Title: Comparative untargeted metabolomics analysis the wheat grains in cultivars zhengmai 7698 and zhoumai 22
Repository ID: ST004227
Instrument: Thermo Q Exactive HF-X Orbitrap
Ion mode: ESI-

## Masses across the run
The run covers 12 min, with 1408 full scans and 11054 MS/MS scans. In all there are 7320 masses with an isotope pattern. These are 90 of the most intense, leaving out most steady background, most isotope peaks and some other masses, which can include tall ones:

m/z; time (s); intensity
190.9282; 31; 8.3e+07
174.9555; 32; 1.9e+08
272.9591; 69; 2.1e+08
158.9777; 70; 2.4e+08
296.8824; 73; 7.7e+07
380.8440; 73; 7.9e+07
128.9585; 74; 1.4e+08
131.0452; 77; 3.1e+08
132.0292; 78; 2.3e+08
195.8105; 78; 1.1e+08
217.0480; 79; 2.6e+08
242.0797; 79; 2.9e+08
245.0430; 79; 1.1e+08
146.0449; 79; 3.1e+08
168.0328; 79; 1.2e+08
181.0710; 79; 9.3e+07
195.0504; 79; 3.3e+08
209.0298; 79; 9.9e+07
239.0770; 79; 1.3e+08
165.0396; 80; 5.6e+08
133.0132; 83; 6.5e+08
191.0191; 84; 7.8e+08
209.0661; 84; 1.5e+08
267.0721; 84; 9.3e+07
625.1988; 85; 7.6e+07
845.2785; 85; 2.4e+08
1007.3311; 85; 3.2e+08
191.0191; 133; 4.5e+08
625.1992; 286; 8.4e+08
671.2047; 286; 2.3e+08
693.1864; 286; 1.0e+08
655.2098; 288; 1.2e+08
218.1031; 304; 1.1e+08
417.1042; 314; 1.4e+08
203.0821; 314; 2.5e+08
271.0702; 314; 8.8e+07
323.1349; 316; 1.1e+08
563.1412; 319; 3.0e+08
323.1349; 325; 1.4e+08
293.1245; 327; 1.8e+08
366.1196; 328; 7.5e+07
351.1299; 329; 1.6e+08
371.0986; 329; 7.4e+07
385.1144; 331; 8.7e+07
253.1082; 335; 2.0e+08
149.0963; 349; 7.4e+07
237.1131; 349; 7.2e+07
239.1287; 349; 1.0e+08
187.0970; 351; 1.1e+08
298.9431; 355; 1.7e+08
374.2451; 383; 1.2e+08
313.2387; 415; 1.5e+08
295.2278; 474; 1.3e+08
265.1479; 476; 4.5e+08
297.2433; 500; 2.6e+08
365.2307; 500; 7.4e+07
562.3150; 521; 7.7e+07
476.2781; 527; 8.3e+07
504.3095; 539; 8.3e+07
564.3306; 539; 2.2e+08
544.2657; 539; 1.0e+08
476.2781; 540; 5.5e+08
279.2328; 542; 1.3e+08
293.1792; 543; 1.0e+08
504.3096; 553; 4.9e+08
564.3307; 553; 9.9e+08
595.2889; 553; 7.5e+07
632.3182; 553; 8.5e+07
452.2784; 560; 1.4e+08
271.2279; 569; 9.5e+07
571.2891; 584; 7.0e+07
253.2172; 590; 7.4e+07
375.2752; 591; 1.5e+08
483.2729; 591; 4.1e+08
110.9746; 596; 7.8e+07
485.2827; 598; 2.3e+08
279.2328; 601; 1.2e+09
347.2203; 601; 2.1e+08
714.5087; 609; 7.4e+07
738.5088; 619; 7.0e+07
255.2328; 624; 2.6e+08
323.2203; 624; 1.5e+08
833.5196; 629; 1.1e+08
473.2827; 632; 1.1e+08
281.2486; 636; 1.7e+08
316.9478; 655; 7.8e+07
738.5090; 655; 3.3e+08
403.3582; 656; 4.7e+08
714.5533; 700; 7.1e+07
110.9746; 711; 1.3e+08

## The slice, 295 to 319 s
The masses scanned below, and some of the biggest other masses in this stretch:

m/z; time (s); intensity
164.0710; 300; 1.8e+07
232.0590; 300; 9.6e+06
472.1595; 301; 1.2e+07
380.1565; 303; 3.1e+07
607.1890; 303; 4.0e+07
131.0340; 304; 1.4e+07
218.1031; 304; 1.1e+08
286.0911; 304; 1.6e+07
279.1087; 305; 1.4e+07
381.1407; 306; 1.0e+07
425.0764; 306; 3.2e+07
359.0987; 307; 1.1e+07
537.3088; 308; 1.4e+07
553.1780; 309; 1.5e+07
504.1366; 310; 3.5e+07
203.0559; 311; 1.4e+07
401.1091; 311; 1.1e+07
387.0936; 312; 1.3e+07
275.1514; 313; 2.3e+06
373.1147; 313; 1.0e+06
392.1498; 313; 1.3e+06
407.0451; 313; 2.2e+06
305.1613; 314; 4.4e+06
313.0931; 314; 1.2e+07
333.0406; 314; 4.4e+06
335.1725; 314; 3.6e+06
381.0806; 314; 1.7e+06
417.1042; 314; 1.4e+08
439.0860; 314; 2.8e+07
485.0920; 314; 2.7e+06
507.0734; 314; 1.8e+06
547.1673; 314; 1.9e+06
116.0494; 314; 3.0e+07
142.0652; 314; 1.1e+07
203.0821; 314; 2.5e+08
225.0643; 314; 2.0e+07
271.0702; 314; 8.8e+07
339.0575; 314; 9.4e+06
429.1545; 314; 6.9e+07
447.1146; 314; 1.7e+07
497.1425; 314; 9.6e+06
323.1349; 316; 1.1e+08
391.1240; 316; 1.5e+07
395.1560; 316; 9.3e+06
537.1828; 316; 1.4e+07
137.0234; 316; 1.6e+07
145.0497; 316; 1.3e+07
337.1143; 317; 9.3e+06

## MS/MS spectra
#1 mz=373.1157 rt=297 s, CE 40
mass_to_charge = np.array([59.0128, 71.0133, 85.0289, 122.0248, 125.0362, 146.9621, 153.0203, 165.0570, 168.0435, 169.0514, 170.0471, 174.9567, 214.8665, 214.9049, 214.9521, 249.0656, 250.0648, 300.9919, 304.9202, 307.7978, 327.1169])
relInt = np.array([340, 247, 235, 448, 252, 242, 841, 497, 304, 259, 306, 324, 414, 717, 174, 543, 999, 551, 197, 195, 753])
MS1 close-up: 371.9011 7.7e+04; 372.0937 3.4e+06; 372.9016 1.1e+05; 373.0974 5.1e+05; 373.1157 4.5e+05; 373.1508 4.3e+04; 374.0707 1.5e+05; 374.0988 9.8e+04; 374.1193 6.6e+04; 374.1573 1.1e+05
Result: Unknown. The spectrum may be mixed.

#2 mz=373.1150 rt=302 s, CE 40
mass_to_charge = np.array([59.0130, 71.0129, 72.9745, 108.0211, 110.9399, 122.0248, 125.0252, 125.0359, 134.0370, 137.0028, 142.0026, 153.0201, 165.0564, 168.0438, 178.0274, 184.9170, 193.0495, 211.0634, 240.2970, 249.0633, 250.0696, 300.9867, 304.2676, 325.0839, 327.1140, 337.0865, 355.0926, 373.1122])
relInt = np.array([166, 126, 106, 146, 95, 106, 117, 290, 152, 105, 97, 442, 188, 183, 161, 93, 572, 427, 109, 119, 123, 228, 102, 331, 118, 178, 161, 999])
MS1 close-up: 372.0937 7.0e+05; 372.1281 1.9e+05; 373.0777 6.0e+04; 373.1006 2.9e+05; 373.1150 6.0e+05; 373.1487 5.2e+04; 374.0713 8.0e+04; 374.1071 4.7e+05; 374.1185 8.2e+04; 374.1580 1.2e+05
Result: The ion is C16H21O10-. This scan alone may not settle the call.

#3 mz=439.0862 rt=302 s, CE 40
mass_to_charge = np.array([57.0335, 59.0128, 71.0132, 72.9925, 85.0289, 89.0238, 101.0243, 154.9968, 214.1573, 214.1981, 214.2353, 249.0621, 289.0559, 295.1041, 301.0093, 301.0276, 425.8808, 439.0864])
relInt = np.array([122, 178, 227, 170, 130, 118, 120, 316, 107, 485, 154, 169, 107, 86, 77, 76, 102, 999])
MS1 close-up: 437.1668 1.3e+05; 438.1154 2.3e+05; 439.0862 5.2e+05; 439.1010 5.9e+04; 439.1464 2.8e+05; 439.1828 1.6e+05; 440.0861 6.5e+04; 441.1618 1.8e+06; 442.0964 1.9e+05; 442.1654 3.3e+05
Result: Unknown.

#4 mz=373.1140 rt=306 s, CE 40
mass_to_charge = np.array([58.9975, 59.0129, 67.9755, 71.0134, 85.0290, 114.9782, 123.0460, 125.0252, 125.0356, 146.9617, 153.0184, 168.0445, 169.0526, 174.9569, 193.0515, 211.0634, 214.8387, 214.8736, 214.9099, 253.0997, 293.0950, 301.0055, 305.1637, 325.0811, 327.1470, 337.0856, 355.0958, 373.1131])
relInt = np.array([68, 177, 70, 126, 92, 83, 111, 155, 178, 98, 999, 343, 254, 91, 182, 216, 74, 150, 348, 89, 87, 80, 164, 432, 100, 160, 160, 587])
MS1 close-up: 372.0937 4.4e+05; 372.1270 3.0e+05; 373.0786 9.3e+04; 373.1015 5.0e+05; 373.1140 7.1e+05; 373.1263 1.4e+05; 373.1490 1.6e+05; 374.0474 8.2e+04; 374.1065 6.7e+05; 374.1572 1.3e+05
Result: Ion formula probably C16H21O10-. The spectrum may be mixed.

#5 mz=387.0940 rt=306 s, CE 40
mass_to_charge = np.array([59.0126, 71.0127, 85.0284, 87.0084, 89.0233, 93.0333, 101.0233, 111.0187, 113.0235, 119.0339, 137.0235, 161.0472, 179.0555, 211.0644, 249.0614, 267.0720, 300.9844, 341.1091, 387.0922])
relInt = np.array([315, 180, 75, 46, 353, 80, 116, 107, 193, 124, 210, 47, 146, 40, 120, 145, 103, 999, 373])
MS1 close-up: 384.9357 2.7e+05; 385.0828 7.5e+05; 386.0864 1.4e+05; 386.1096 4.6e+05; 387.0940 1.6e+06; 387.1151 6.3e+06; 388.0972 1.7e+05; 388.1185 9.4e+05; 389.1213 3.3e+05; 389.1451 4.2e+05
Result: Ion formula probably C16H19O11-. The spectrum may be mixed.
Fragment ions: 387.0922 C16H19O11- (precursor); 179.0555 C6H11O6-; 137.0235 C7H5O3-; 119.0339 C4H7O4-; 113.0235 C5H5O3-; 101.0233 C4H5O3-; 93.0333 C6H5O-; 89.0233 C3H5O3-; 87.0084 C3H3O3-; 85.0284 C4H5O2-; 71.0127 C3H3O2-; 59.0126 C2H3O2-

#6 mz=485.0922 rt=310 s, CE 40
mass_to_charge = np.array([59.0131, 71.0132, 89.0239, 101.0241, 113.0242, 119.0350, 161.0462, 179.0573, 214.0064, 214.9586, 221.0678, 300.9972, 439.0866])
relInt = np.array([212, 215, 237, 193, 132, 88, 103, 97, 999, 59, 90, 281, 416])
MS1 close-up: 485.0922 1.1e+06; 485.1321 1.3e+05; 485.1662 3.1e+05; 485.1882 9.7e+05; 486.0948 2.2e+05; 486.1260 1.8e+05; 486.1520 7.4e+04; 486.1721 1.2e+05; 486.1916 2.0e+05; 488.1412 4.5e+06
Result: Unassigned. The spectrum may be mixed.

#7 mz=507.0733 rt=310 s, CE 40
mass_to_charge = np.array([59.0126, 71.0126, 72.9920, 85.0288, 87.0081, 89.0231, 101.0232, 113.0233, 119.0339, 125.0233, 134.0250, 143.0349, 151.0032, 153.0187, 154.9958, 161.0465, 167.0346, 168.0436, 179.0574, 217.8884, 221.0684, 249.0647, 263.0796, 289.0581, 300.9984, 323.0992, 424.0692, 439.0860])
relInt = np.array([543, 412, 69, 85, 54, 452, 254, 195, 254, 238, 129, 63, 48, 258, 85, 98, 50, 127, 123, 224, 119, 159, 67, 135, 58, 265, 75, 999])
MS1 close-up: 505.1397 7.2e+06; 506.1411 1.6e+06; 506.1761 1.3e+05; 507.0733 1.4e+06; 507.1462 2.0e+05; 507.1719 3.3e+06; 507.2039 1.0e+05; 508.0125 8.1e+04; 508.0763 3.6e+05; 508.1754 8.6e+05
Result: No annotation. The spectrum may be mixed.

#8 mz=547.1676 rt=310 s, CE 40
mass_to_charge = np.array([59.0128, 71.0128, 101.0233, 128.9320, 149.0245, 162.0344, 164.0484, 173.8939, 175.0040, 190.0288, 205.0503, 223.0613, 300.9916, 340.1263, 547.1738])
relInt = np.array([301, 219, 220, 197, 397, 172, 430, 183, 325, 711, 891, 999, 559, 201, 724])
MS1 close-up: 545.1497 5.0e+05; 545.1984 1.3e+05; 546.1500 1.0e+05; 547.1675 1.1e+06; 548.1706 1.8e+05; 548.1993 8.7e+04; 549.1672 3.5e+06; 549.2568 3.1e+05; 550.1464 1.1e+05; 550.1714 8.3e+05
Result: Mass differences fit C12H20O10 to 223.0613.

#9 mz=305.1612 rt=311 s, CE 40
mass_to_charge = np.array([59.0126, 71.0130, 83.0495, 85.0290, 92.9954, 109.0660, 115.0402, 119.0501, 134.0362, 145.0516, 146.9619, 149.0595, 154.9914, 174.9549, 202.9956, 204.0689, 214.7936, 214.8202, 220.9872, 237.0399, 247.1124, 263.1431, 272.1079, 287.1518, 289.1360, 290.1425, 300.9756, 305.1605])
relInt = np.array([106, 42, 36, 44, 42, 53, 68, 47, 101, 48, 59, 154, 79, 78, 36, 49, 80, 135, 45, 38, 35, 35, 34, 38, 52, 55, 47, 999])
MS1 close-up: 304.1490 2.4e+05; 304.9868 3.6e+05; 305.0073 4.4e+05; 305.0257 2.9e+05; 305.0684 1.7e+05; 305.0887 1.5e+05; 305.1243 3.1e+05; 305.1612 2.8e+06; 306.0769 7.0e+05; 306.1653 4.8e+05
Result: Unassigned.

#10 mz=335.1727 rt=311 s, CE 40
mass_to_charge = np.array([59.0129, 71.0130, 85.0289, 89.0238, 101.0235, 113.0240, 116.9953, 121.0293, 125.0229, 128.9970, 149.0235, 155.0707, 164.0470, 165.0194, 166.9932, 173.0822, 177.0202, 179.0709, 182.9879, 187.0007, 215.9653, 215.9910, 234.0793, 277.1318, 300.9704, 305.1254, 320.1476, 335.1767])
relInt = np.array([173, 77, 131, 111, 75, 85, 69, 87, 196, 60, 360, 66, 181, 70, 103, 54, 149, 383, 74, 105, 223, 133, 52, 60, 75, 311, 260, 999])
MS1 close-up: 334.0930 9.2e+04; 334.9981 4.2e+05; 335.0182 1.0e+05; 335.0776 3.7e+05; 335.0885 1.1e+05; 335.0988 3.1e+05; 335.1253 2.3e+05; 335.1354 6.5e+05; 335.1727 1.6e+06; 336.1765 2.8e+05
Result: No confident match or formula. The spectrum may be mixed.

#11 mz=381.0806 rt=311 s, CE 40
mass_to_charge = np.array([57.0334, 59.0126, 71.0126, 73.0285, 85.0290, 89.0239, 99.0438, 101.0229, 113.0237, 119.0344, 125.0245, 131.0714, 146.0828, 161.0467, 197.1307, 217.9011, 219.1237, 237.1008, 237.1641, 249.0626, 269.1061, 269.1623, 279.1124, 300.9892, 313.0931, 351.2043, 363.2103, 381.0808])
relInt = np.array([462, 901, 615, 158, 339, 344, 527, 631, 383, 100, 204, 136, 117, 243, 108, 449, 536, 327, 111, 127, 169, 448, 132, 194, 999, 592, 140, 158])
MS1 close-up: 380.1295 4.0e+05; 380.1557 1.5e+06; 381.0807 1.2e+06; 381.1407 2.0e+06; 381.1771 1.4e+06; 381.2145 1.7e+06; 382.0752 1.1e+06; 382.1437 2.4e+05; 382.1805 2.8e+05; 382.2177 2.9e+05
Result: Elutes with scan 2, and the two masses fit one molecule, C14H18O8, as [M+CH3COO]- there and [M-H+HCOONa]- here. That would make the ion C15H18NaO10-.

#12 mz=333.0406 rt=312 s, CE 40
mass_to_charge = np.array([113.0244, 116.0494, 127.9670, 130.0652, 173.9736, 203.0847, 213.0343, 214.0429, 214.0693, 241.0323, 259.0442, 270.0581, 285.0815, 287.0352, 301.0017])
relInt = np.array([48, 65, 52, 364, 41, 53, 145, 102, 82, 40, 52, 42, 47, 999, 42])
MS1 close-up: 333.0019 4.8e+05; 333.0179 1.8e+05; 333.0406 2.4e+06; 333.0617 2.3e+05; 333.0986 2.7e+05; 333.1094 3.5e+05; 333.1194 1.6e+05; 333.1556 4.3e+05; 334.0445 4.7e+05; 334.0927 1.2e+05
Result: No confident match or formula.

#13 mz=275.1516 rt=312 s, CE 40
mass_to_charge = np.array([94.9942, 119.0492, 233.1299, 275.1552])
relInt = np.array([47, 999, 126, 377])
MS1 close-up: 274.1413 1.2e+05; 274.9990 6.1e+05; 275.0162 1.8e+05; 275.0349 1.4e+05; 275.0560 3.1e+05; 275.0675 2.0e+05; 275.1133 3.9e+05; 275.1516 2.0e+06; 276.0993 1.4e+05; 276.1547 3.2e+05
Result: Likely Coumaroyl agmatine, NC(N)=NCCCCNC(=O)C=Cc1ccc(O)cc1 or a close isomer (C14H20N4O2, [M-H]-). Class: Cinnamic acids and derivatives.
Candidates for C14H20N4O2 [M-H]-, with the chance of each: Coumaroyl agmatine, NC(N)=NCCCCNC(=O)C=Cc1ccc(O)cc1, p=36%; other, p=64%
Fragment ions: 119.0492 C8H7O-

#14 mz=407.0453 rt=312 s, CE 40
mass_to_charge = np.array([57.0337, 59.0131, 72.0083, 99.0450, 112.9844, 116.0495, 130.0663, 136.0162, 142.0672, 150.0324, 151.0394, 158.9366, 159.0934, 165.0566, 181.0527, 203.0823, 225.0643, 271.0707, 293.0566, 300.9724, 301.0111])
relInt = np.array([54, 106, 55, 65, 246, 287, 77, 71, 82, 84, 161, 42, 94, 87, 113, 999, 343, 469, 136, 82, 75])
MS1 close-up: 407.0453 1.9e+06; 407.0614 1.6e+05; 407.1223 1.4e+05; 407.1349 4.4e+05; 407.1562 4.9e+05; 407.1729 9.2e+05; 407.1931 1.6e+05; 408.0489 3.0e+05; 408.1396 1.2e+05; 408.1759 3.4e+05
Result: Unknown. The spectrum may be mixed.

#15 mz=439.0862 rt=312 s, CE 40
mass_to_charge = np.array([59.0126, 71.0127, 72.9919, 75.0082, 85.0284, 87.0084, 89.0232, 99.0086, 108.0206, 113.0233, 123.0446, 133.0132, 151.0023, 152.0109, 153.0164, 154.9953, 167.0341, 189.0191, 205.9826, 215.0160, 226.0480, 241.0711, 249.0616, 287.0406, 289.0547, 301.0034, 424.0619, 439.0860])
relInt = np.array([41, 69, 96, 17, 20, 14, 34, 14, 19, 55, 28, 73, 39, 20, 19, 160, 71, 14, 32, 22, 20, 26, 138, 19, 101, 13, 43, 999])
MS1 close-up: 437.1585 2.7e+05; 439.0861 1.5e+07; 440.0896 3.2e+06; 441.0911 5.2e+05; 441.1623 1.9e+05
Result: No confident match or formula.

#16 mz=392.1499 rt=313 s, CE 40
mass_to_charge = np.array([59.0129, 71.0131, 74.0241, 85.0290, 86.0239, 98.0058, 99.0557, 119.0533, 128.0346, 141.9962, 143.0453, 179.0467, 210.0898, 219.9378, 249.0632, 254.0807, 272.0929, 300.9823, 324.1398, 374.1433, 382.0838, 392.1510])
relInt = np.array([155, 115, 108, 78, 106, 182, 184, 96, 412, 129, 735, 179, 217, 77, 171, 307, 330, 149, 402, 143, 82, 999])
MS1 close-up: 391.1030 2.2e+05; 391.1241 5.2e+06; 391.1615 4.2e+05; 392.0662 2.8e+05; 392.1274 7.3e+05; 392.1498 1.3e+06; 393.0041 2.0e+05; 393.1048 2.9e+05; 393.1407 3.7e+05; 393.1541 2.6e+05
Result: Unknown.

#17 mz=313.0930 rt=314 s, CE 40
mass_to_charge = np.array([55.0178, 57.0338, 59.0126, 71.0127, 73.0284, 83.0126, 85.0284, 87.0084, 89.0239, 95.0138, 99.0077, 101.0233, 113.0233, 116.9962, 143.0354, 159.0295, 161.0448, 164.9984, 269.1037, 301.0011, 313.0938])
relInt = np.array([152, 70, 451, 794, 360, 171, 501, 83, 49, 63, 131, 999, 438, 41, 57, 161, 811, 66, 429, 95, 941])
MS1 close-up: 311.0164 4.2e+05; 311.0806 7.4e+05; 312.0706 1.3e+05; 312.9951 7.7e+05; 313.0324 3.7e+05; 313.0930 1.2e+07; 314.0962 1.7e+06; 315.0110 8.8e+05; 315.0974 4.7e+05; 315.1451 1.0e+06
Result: This mass peaks at the same time as that of scan 2, and the two masses fit one molecule, C14H18O8, as [M+CH3COO]- there and [M-H]- here. Without that clue: No confident match or formula.

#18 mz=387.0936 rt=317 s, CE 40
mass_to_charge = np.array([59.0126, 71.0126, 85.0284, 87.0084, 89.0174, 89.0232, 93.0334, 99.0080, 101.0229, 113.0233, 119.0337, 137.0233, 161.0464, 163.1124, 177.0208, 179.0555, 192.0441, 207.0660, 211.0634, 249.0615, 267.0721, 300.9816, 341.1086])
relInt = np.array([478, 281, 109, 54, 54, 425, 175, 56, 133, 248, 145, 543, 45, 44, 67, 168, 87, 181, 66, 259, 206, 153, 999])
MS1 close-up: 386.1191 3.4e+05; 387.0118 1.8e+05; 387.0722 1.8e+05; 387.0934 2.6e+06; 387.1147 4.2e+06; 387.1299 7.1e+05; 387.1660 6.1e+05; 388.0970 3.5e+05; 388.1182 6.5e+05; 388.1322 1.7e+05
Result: Unassigned. The spectrum may be mixed.

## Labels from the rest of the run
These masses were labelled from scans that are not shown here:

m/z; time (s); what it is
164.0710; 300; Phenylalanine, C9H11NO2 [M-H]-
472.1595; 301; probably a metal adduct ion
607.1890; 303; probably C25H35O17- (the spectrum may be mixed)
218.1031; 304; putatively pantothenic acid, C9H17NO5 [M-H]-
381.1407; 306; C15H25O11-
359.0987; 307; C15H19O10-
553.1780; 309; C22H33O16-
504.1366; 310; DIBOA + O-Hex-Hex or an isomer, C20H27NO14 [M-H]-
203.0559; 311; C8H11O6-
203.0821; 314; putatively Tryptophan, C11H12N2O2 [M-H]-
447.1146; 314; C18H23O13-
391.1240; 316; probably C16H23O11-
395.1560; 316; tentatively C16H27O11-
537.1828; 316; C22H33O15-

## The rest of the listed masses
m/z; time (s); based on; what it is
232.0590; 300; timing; probably [M-H+HCOONa]- of the molecule that gives 164.0710 (Phenylalanine)
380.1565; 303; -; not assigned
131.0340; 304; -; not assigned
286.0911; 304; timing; probably [M-H+HCOONa]- of the molecule that gives 218.1031 (putatively pantothenic acid)
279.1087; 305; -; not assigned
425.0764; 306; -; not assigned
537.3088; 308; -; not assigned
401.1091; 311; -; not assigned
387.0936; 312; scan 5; tentatively C16H19O11- (the spectrum may be mixed)
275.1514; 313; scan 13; likely Coumaroyl agmatine or an isomer, C14H20N4O2 [M-H]-
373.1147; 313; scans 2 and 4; probably C16H21O10-
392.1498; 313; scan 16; not assigned
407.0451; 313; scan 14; not assigned
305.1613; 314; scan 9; not assigned
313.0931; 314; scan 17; not assigned
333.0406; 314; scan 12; not assigned
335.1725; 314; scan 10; not assigned
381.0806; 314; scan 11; probably C15H18NaO10- (the spectrum may be mixed)
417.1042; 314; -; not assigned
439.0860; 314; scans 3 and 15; not assigned
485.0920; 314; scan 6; not assigned
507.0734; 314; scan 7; not assigned
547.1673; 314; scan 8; not assigned
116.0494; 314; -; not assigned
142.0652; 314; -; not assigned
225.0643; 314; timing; probably [M+Na-2H]- of the molecule that gives 203.0821 (putatively Tryptophan)
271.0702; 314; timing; probably [M-H+HCOONa]- of the molecule that gives 203.0821 (putatively Tryptophan)
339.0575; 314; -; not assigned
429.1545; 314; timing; probably [2M+Na-2H]- of the molecule that gives 203.0821 (putatively Tryptophan)
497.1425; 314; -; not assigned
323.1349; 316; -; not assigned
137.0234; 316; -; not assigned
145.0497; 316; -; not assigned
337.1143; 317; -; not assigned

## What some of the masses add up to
- At 300 s, 2 masses probably come from one molecule, Phenylalanine (C9H11NO2): 164.0710 [M-H]- and 232.0590 [M-H+HCOONa]-.
- At 304 s, 2 masses probably come from one molecule, putatively pantothenic acid (C9H17NO5): 218.1031 [M-H]- and 286.0911 [M-H+HCOONa]-.
- At 314 s, 4 masses probably come from one molecule, putatively Tryptophan (C11H12N2O2): 203.0821 [M-H]-, 225.0643 [M+Na-2H]-, 271.0702 [M-H+HCOONa]- and 429.1545 [2M+Na-2H]-.